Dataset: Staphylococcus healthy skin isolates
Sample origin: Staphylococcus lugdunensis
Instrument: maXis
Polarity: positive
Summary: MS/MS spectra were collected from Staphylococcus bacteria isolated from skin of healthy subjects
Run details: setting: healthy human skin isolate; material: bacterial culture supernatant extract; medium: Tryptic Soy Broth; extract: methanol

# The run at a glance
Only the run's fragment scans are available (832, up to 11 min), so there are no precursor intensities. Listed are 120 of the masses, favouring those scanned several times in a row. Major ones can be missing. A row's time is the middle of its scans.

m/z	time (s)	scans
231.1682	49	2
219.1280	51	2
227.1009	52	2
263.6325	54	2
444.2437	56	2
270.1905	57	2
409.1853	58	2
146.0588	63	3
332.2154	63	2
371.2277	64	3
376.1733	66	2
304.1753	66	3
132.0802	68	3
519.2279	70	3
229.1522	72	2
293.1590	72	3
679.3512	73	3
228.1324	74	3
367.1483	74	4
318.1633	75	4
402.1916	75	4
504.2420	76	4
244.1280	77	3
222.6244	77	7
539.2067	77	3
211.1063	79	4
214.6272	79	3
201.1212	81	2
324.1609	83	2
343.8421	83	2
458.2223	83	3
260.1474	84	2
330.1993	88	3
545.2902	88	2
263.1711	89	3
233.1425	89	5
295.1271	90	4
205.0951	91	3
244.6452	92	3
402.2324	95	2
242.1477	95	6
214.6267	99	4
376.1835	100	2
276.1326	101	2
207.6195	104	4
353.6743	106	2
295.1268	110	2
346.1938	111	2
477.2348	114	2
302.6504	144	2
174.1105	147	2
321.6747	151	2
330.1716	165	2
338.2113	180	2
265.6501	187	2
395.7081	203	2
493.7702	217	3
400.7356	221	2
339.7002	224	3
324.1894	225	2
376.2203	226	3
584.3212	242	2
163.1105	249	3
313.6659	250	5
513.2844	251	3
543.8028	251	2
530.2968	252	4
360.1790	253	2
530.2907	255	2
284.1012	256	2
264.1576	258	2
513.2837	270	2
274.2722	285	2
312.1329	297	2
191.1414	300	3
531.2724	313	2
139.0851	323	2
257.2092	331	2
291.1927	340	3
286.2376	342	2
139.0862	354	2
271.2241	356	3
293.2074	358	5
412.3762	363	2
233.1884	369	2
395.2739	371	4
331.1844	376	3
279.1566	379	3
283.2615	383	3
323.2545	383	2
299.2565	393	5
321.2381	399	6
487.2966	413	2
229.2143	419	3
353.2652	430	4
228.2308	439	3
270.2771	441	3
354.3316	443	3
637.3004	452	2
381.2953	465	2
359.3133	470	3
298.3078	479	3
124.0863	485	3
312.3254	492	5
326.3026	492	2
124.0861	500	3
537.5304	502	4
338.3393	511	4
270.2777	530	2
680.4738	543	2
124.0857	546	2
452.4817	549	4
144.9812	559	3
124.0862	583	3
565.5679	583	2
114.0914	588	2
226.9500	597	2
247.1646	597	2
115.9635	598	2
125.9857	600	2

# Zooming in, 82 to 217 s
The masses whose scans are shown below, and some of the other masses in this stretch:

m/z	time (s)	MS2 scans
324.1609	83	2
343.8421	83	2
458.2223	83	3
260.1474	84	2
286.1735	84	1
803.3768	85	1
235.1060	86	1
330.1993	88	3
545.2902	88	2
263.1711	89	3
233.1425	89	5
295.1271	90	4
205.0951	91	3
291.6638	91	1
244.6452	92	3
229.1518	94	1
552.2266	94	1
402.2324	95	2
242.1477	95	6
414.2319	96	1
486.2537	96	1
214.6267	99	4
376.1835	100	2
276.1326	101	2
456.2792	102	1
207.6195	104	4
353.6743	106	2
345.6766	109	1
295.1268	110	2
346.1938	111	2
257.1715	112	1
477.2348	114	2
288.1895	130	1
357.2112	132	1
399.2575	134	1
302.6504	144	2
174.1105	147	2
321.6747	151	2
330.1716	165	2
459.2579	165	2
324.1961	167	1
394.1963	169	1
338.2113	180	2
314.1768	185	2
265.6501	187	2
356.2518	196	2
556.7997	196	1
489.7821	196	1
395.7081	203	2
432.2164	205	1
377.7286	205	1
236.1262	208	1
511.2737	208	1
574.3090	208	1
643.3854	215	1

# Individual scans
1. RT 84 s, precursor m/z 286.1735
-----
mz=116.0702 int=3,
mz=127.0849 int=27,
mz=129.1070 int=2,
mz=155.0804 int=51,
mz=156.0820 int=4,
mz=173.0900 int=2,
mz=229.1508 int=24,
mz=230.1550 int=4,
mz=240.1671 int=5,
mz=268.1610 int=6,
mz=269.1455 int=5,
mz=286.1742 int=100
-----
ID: C13H24N3O4+; most likely C13H23N3O4 as [M+H]+. No structure assigned. Likely class: Polypeptides.
Possible structures for C13H23N3O4 [M+H]+ (probability): Gly-Pro-Ile, CCC(C)C(NC(=O)C1CCCN1C(=O)CN)C(=O)O, p=0.20; Gly-Pro-Leu, CC(C)CC(NC(=O)C1CCCN1C(=O)CN)C(=O)O, p=0.17; other, p=0.63
Peak assignments: 116.0702 = C5H10NO2+; 127.0849 = C6H11N2O+; 155.0804 = C7H11N2O2+; 173.0900 = C7H13N2O3+; 286.1742 = C13H24N3O4+ (precursor)

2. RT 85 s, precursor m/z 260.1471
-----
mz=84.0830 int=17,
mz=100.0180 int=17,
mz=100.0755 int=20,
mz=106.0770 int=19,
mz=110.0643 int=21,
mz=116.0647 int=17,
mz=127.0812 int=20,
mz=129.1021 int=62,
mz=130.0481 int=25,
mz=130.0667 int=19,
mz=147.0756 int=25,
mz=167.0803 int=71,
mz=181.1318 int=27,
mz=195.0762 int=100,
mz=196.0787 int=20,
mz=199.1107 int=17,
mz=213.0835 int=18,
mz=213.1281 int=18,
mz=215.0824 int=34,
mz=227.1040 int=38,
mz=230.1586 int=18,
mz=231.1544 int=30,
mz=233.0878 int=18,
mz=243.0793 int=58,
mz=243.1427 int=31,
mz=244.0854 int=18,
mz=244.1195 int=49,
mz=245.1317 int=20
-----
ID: Best ion formula, uncertain: C12H22NO5+. A better scan would help confirm this. Much of the strong signal is not assigned to this ion.

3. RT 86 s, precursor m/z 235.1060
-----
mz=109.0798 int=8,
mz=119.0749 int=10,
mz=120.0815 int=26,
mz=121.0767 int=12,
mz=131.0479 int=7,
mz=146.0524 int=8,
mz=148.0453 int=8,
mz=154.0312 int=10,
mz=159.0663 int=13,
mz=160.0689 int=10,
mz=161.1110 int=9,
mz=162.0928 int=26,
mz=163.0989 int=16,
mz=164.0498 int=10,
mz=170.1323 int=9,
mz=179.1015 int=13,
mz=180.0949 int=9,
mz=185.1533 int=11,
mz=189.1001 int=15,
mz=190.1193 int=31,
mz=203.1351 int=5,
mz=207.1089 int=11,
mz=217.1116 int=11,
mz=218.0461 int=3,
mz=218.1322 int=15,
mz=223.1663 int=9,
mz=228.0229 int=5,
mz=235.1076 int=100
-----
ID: Best ion formula, uncertain: C12H15N2O3+. A better scan would help confirm this.

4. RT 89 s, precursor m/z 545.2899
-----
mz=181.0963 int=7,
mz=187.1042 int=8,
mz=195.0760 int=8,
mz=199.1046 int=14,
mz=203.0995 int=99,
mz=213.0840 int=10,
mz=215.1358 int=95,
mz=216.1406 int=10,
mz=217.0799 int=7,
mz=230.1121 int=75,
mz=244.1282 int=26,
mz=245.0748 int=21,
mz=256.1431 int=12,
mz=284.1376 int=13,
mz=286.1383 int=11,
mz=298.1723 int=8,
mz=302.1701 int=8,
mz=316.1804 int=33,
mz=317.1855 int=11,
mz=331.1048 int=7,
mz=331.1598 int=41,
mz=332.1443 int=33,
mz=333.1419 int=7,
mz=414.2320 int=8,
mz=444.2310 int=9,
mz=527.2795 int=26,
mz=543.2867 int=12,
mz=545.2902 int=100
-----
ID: C23H41N6O9+; most likely C23H40N6O9 as [M+H]+. No structure assigned.
Possible structures for C23H40N6O9 [M+H]+ (probability): CC(C)C(NC(=O)C1CCCN1C(=O)C(NC(=O)C(CCC(N)=O)NC(=O)C(N)C(C)O)C(C)O)C(=O)O (in silico), p=0.11; CCC(C)C(N)C(=O)NC(C(=O)NC(C(=O)NC(CC(N)=O)C(=O)N1CCCC1C(=O)O)C(C)O)C(C)O, p=0.09; other, p=0.80
Peak assignments: 181.0963 = C9H13N2O2+; 195.0760 = C9H11N2O3+; 199.1046 = C4H15N4O5+; 230.1121 = C9H16N3O4+; 244.1282 = C10H18N3O4+; 256.1431 = C15H18N3O+; 316.1804 = C9H26N5O7+; 331.1048 = C14H19O9+; 333.1419 = C12H21N4O7+; 414.2320 = C18H32N5O6+; 444.2310 = C20H34N3O8+; 527.2795 = C23H39N6O8+ (loss of H2O)

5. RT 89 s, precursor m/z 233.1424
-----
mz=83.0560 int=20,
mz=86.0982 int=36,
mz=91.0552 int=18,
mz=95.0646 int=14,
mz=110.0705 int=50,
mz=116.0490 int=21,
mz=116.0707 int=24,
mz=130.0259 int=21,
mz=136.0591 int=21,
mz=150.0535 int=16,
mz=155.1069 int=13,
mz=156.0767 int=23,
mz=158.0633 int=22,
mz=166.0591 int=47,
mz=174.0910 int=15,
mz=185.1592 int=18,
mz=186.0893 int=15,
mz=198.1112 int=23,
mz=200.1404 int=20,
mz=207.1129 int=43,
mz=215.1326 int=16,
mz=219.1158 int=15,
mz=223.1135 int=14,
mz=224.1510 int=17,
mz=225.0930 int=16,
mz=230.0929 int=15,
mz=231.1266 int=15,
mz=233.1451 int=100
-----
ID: Losses from the precursor: H2O to 215.1326. By mass alone: 86.0982 C5H12N+.

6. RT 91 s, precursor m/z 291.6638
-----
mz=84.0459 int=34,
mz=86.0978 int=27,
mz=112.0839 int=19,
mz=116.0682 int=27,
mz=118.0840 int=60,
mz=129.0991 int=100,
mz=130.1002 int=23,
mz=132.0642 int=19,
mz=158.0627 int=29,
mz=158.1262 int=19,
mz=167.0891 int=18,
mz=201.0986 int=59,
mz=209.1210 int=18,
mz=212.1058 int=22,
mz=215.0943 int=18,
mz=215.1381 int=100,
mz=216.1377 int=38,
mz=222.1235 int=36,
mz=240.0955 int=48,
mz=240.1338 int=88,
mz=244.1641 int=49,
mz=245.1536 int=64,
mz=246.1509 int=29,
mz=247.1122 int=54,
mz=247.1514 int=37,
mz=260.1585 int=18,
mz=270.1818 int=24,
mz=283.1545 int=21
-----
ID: By mass alone: 86.0978 C5H12N+, 84.0459 C4H6NO+.

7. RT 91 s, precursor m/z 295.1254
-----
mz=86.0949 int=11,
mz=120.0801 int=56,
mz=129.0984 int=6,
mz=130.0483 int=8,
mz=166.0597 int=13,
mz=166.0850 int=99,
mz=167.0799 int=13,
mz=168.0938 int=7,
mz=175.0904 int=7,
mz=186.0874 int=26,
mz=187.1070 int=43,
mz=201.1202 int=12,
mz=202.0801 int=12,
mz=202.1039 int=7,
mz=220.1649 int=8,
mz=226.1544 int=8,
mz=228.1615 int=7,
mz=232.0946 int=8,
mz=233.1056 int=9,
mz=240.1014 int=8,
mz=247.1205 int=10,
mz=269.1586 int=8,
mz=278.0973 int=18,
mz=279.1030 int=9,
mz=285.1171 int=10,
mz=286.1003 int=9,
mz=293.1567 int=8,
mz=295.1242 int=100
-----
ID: Losses from the precursor: NH3 to 278.0973, CH4S to 247.1205, C5H7NO3 to 166.0850. By mass alone: 86.0949 C5H12N+. Tentative formulas, best first: C12H20N2NaO5+, score 0.30; C9H19N4O7+, score 0.12.

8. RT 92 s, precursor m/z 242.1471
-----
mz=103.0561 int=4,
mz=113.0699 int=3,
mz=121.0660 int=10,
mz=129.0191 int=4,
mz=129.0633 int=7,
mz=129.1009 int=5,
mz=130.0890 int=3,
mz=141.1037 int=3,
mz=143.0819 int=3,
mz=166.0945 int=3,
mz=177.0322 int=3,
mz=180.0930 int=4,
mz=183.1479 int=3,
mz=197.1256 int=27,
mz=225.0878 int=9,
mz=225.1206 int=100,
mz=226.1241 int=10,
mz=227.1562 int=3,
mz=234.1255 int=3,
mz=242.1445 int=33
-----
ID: Best ion formula, uncertain: C11H20N3O3+. A better scan would help confirm this.
Peak assignments: 121.0660 = C8H9O+; 129.1009 = C6H13N2O+; 225.1206 = C11H17N2O3+ (loss of NH3)

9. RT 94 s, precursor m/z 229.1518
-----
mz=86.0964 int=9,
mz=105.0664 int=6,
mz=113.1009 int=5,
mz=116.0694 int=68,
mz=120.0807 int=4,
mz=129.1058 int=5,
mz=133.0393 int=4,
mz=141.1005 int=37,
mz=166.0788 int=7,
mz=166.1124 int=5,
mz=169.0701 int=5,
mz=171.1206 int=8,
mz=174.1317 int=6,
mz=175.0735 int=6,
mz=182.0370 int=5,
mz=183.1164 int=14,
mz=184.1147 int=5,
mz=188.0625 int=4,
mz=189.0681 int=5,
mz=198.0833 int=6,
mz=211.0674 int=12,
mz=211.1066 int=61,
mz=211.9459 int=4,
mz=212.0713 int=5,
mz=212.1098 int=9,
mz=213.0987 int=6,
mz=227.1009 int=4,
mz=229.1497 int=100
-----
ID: By mass alone: 116.0694 C5H10NO2+, 86.0964 C5H12N+.

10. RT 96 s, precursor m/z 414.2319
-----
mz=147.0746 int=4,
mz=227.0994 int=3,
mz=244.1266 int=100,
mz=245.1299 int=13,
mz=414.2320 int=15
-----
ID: C18H32N5O6+; most likely C18H31N5O6 as [M+H]+. No structure assigned. Likely class: Polypeptides.
Possible structures for C18H31N5O6 [M+H]+ (probability): CC(N)C(=O)NC(C(=O)N1CCCC1C(=O)NC(CCC(N)=O)C(=O)O)C(C)C (in silico), p=0.06; CCC(C)C(NC(=O)CN)C(=O)N1CCCC1C(=O)NC(CCC(N)=O)C(=O)O (in silico), p=0.06; CC(C)CC(NC(=O)CN)C(=O)N1CCCC1C(=O)NC(CCC(N)=O)C(=O)O (in silico), p=0.04; other, p=0.84

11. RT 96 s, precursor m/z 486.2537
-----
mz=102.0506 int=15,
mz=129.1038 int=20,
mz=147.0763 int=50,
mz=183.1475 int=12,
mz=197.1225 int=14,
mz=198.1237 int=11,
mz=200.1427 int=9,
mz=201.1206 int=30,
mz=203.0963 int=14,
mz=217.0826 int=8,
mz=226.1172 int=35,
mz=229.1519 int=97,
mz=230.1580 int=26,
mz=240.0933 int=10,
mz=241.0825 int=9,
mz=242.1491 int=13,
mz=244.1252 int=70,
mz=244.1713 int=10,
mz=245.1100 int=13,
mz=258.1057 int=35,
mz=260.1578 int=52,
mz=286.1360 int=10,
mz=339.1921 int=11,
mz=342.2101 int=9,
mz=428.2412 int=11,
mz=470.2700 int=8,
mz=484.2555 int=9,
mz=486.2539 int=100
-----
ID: Best ion formula, uncertain: C21H36N5O8+. A better scan would help confirm this.
Peak assignments: 129.1038 = C6H13N2O+; 147.0763 = C5H11N2O3+; 197.1225 = C5H17N4O4+; 198.1237 = C9H16N3O2+; 200.1427 = C14H18N+; 217.0826 = C8H13N2O5+; 226.1172 = C10H16N3O3+; 229.1519 = C11H21N2O3+; 240.0933 = C5H14N5O6+; 241.0825 = C10H13N2O5+; 242.1491 = C11H20N3O3+; 244.1252 = C5H18N5O6+; 244.1713 = C16H22NO+; 260.1578 = C11H22N3O4+; 339.1921 = C17H27N2O5+; 428.2412 = C20H34N3O7+ (loss of CH2N2O); 486.2539 = C21H36N5O8+ (precursor)

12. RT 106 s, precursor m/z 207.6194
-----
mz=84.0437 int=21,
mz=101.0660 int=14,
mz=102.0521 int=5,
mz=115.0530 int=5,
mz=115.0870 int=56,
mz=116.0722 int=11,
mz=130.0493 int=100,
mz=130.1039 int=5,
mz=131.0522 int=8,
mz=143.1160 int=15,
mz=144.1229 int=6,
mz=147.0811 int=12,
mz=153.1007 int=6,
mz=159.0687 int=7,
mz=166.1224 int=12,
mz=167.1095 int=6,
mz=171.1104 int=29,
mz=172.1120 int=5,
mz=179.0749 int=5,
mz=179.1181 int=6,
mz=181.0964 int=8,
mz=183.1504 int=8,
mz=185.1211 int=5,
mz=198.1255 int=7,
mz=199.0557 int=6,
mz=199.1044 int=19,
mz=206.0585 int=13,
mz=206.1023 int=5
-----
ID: No confident match or formula.

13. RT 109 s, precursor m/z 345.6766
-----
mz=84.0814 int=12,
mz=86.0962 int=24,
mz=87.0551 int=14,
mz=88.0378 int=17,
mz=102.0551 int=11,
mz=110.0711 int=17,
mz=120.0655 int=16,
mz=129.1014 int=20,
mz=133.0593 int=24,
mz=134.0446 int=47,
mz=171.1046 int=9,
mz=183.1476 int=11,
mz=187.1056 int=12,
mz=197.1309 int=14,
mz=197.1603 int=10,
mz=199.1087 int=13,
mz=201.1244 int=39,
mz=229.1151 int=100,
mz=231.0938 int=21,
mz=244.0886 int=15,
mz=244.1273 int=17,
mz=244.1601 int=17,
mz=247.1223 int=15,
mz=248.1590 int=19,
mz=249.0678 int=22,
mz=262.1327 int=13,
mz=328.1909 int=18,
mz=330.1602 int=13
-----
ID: By mass alone: 102.0551 C4H8NO2+, 88.0378 C3H6NO2+, 87.0551 C3H7N2O+, 86.0962 C5H12N+, 84.0814 C5H10N+.

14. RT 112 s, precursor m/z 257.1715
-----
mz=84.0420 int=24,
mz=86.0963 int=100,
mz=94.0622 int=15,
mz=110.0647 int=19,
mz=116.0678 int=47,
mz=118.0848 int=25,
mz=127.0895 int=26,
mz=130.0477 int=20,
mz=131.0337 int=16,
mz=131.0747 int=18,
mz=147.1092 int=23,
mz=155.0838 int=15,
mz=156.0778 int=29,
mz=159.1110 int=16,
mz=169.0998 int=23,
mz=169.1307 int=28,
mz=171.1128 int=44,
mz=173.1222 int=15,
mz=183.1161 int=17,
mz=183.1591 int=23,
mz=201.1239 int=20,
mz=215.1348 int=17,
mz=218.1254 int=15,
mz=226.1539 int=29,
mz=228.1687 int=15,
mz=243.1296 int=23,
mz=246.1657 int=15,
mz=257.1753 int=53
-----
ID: By mass alone: 86.0963 C5H12N+.

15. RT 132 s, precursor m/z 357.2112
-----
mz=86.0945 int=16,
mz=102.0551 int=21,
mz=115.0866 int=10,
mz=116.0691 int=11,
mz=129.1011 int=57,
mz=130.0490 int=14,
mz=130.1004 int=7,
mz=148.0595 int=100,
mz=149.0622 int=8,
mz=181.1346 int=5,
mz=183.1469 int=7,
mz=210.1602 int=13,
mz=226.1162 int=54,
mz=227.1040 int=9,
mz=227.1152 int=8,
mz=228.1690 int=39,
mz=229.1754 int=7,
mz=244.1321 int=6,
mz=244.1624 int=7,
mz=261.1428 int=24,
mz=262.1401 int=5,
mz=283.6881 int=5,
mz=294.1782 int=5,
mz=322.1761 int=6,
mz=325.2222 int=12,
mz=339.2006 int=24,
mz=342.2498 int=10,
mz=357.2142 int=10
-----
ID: C16H29N4O5+; most likely C16H28N4O5 as [M+H]+. No structure assigned.
Possible structures for C16H28N4O5 [M+H]+ (probability): Pro-Gln-Ile, CCC(C)C(NC(=O)C(CCC(N)=O)NC(=O)C1CCCN1)C(=O)O, p=0.16; other, p=0.84
Peak assignments: 86.0945 = C5H12N+; 102.0551 = C4H8NO2+; 115.0866 = C5H11N2O+; 129.1011 = C6H13N2O+; 130.0490 = C5H8NO3+; 148.0595 = C5H10NO4+; 181.1346 = C10H17N2O+; 183.1469 = C10H19N2O+; 210.1602 = C11H20N3O+; 226.1162 = C10H16N3O3+; 228.1690 = C11H22N3O2+; 244.1321 = C15H18NO2+; 244.1624 = C11H22N3O3+; 261.1428 = C11H21N2O5+ (loss of C5H8N2); 262.1401 = C10H20N3O5+ (loss of C6H9N); 294.1782 = C15H24N3O3+ (loss of CH5NO2); 322.1761 = C16H24N3O4+ (loss of H2O + NH3); 339.2006 = C16H27N4O4+ (loss of H2O); 357.2142 = C16H29N4O5+ (precursor)

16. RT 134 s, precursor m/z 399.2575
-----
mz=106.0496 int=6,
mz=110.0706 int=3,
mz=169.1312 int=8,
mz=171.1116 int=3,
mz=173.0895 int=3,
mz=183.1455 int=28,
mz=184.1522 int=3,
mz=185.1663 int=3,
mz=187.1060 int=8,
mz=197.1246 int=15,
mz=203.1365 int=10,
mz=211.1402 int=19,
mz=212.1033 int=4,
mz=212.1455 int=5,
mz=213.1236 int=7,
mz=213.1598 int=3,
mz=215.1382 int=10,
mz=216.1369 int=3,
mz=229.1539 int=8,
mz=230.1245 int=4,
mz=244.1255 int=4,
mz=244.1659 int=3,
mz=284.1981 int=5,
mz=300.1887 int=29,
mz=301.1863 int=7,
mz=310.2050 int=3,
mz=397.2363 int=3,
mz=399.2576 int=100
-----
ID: C19H35N4O5+; most likely C19H34N4O5 as [M+H]+. No structure assigned. Likely class: Polypeptides.
Peak assignments: 106.0496 = C3H8NO3+; 110.0706 = C5H8N3+; 171.1116 = C8H15N2O2+; 185.1663 = C10H21N2O+; 187.1060 = C8H15N2O3+; 197.1246 = C5H17N4O4+; 203.1365 = C9H19N2O3+; 211.1402 = C6H19N4O4+; 212.1033 = C9H14N3O3+; 213.1236 = C10H17N2O3+; 213.1598 = C11H21N2O2+; 215.1382 = C10H19N2O3+; 216.1369 = C14H18NO+; 229.1539 = C11H21N2O3+; 244.1659 = C11H22N3O3+; 284.1981 = C14H26N3O3+; 300.1887 = C14H26N3O4+ (loss of C5H9NO); 301.1863 = C13H25N4O4+ (loss of C6H10O); 399.2576 = C19H35N4O5+ (precursor)

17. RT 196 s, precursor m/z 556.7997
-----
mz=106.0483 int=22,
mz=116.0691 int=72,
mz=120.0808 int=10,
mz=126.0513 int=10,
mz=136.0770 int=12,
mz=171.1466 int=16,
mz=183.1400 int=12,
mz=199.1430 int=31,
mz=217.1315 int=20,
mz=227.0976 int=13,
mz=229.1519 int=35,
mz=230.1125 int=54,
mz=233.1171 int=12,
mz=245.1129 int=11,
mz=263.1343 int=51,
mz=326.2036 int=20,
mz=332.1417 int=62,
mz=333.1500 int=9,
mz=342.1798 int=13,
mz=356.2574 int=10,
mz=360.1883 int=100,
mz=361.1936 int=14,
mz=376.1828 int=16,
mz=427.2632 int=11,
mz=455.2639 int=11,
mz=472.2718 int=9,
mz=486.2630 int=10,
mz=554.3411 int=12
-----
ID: By mass alone: 116.0691 C5H10NO2+, 106.0483 C3H8NO3+.

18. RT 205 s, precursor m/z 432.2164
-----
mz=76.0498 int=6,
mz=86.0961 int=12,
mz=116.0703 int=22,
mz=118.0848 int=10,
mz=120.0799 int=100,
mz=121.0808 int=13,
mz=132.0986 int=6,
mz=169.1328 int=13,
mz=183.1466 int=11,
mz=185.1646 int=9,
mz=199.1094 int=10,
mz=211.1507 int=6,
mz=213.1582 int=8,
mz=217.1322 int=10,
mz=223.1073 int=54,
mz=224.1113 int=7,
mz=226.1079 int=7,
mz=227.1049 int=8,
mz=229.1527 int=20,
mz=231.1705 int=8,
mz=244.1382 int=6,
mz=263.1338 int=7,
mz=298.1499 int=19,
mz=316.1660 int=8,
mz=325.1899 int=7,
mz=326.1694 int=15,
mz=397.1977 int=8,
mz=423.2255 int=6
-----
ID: By mass alone: 118.0848 C5H12NO2+, 116.0703 C5H10NO2+, 86.0961 C5H12N+.

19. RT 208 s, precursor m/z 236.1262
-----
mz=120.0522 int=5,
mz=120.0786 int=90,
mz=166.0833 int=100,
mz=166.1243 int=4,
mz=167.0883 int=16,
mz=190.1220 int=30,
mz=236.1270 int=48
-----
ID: Best ion formula, uncertain: C13H18NO3+. Likely class: Carboxylic acids and derivatives.
Possible structures for C13H17NO3 [M+H]+ (probability): 2-(2-methylpropanoylamino)-3-phenylpropanoic acid, CC(C)C(=O)NC(Cc1ccccc1)C(=O)O, p=0.29; Phe-C4:0, CCCC(=O)NC(Cc1ccccc1)C(=O)O, p=0.16; other, p=0.55
Peak assignments: 190.1220 = C12H16NO+ (loss of CH2O2); 236.1270 = C13H18NO3+ (precursor)

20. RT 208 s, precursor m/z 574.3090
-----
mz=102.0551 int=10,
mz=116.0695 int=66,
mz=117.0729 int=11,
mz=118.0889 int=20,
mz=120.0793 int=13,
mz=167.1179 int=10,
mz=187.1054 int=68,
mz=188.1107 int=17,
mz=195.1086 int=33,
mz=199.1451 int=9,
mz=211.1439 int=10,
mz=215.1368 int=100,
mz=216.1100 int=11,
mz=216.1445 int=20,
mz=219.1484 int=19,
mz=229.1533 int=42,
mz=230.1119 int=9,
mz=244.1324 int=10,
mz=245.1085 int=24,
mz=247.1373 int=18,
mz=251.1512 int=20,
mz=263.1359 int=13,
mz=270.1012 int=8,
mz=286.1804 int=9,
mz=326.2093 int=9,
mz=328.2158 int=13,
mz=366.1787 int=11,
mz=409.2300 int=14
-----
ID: By mass alone: 116.0695 C5H10NO2+, 102.0551 C4H8NO2+.

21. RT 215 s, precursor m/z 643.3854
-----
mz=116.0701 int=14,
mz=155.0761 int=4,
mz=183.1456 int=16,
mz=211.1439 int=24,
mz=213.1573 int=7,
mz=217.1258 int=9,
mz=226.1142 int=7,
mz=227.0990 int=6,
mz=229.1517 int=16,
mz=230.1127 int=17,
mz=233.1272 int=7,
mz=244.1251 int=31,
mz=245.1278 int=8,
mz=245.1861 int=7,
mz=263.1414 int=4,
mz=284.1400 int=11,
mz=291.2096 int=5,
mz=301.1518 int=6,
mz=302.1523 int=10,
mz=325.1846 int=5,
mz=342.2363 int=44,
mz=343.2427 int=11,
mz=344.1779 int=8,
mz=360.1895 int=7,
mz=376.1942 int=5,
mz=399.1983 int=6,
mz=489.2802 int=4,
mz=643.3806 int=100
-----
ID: Best ion formula, uncertain: C33H51N6O7+. A better scan would help confirm this.
Peak assignments: 116.0701 = C5H10NO2+; 211.1439 = C11H19N2O2+; 226.1142 = C5H16N5O5+; 227.0990 = C5H15N4O6+; 229.1517 = C11H21N2O3+; 230.1127 = C9H16N3O4+; 233.1272 = C13H17N2O2+; 244.1251 = C5H18N5O6+; 245.1861 = C12H25N2O3+; 643.3806 = C33H51N6O7+ (precursor)

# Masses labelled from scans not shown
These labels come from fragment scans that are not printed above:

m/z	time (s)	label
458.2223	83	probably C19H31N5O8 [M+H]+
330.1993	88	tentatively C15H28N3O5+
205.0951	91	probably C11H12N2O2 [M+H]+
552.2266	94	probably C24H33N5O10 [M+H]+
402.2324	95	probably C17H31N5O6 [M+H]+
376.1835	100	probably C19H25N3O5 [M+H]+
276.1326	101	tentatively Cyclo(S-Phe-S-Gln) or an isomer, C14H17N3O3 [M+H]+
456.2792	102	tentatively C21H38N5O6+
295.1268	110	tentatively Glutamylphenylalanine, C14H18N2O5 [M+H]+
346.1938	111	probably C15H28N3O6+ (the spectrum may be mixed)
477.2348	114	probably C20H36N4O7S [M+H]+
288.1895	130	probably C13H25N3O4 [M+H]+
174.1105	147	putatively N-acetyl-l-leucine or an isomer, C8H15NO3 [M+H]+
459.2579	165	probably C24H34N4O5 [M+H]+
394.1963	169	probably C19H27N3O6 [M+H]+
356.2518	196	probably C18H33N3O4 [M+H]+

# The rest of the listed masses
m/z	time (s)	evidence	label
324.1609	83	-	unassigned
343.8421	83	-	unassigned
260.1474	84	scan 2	tentatively C12H22NO5+ (the spectrum may be mixed)
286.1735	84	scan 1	probably C13H23N3O4 [M+H]+
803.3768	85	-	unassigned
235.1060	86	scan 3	tentatively C12H15N2O3+
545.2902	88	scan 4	probably C23H40N6O9 [M+H]+
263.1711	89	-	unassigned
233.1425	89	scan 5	unassigned
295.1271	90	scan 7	unassigned
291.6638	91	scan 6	unassigned
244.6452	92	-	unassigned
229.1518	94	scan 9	unassigned
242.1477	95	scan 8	tentatively C11H20N3O3+
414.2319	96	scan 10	probably C18H31N5O6 [M+H]+
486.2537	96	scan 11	tentatively C21H36N5O8+
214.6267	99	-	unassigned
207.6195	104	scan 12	unassigned
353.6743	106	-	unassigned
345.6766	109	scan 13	unassigned
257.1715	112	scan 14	unassigned
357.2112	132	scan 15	probably C16H28N4O5 [M+H]+
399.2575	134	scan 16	probably C19H34N4O5 [M+H]+
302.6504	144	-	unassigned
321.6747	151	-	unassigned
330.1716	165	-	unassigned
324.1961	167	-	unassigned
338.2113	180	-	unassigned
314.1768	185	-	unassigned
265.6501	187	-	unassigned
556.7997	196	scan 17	unassigned
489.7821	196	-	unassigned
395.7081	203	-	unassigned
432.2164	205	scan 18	unassigned
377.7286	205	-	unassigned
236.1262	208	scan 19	tentatively C13H18NO3+
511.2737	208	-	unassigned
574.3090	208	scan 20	unassigned
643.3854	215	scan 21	tentatively C33H51N6O7+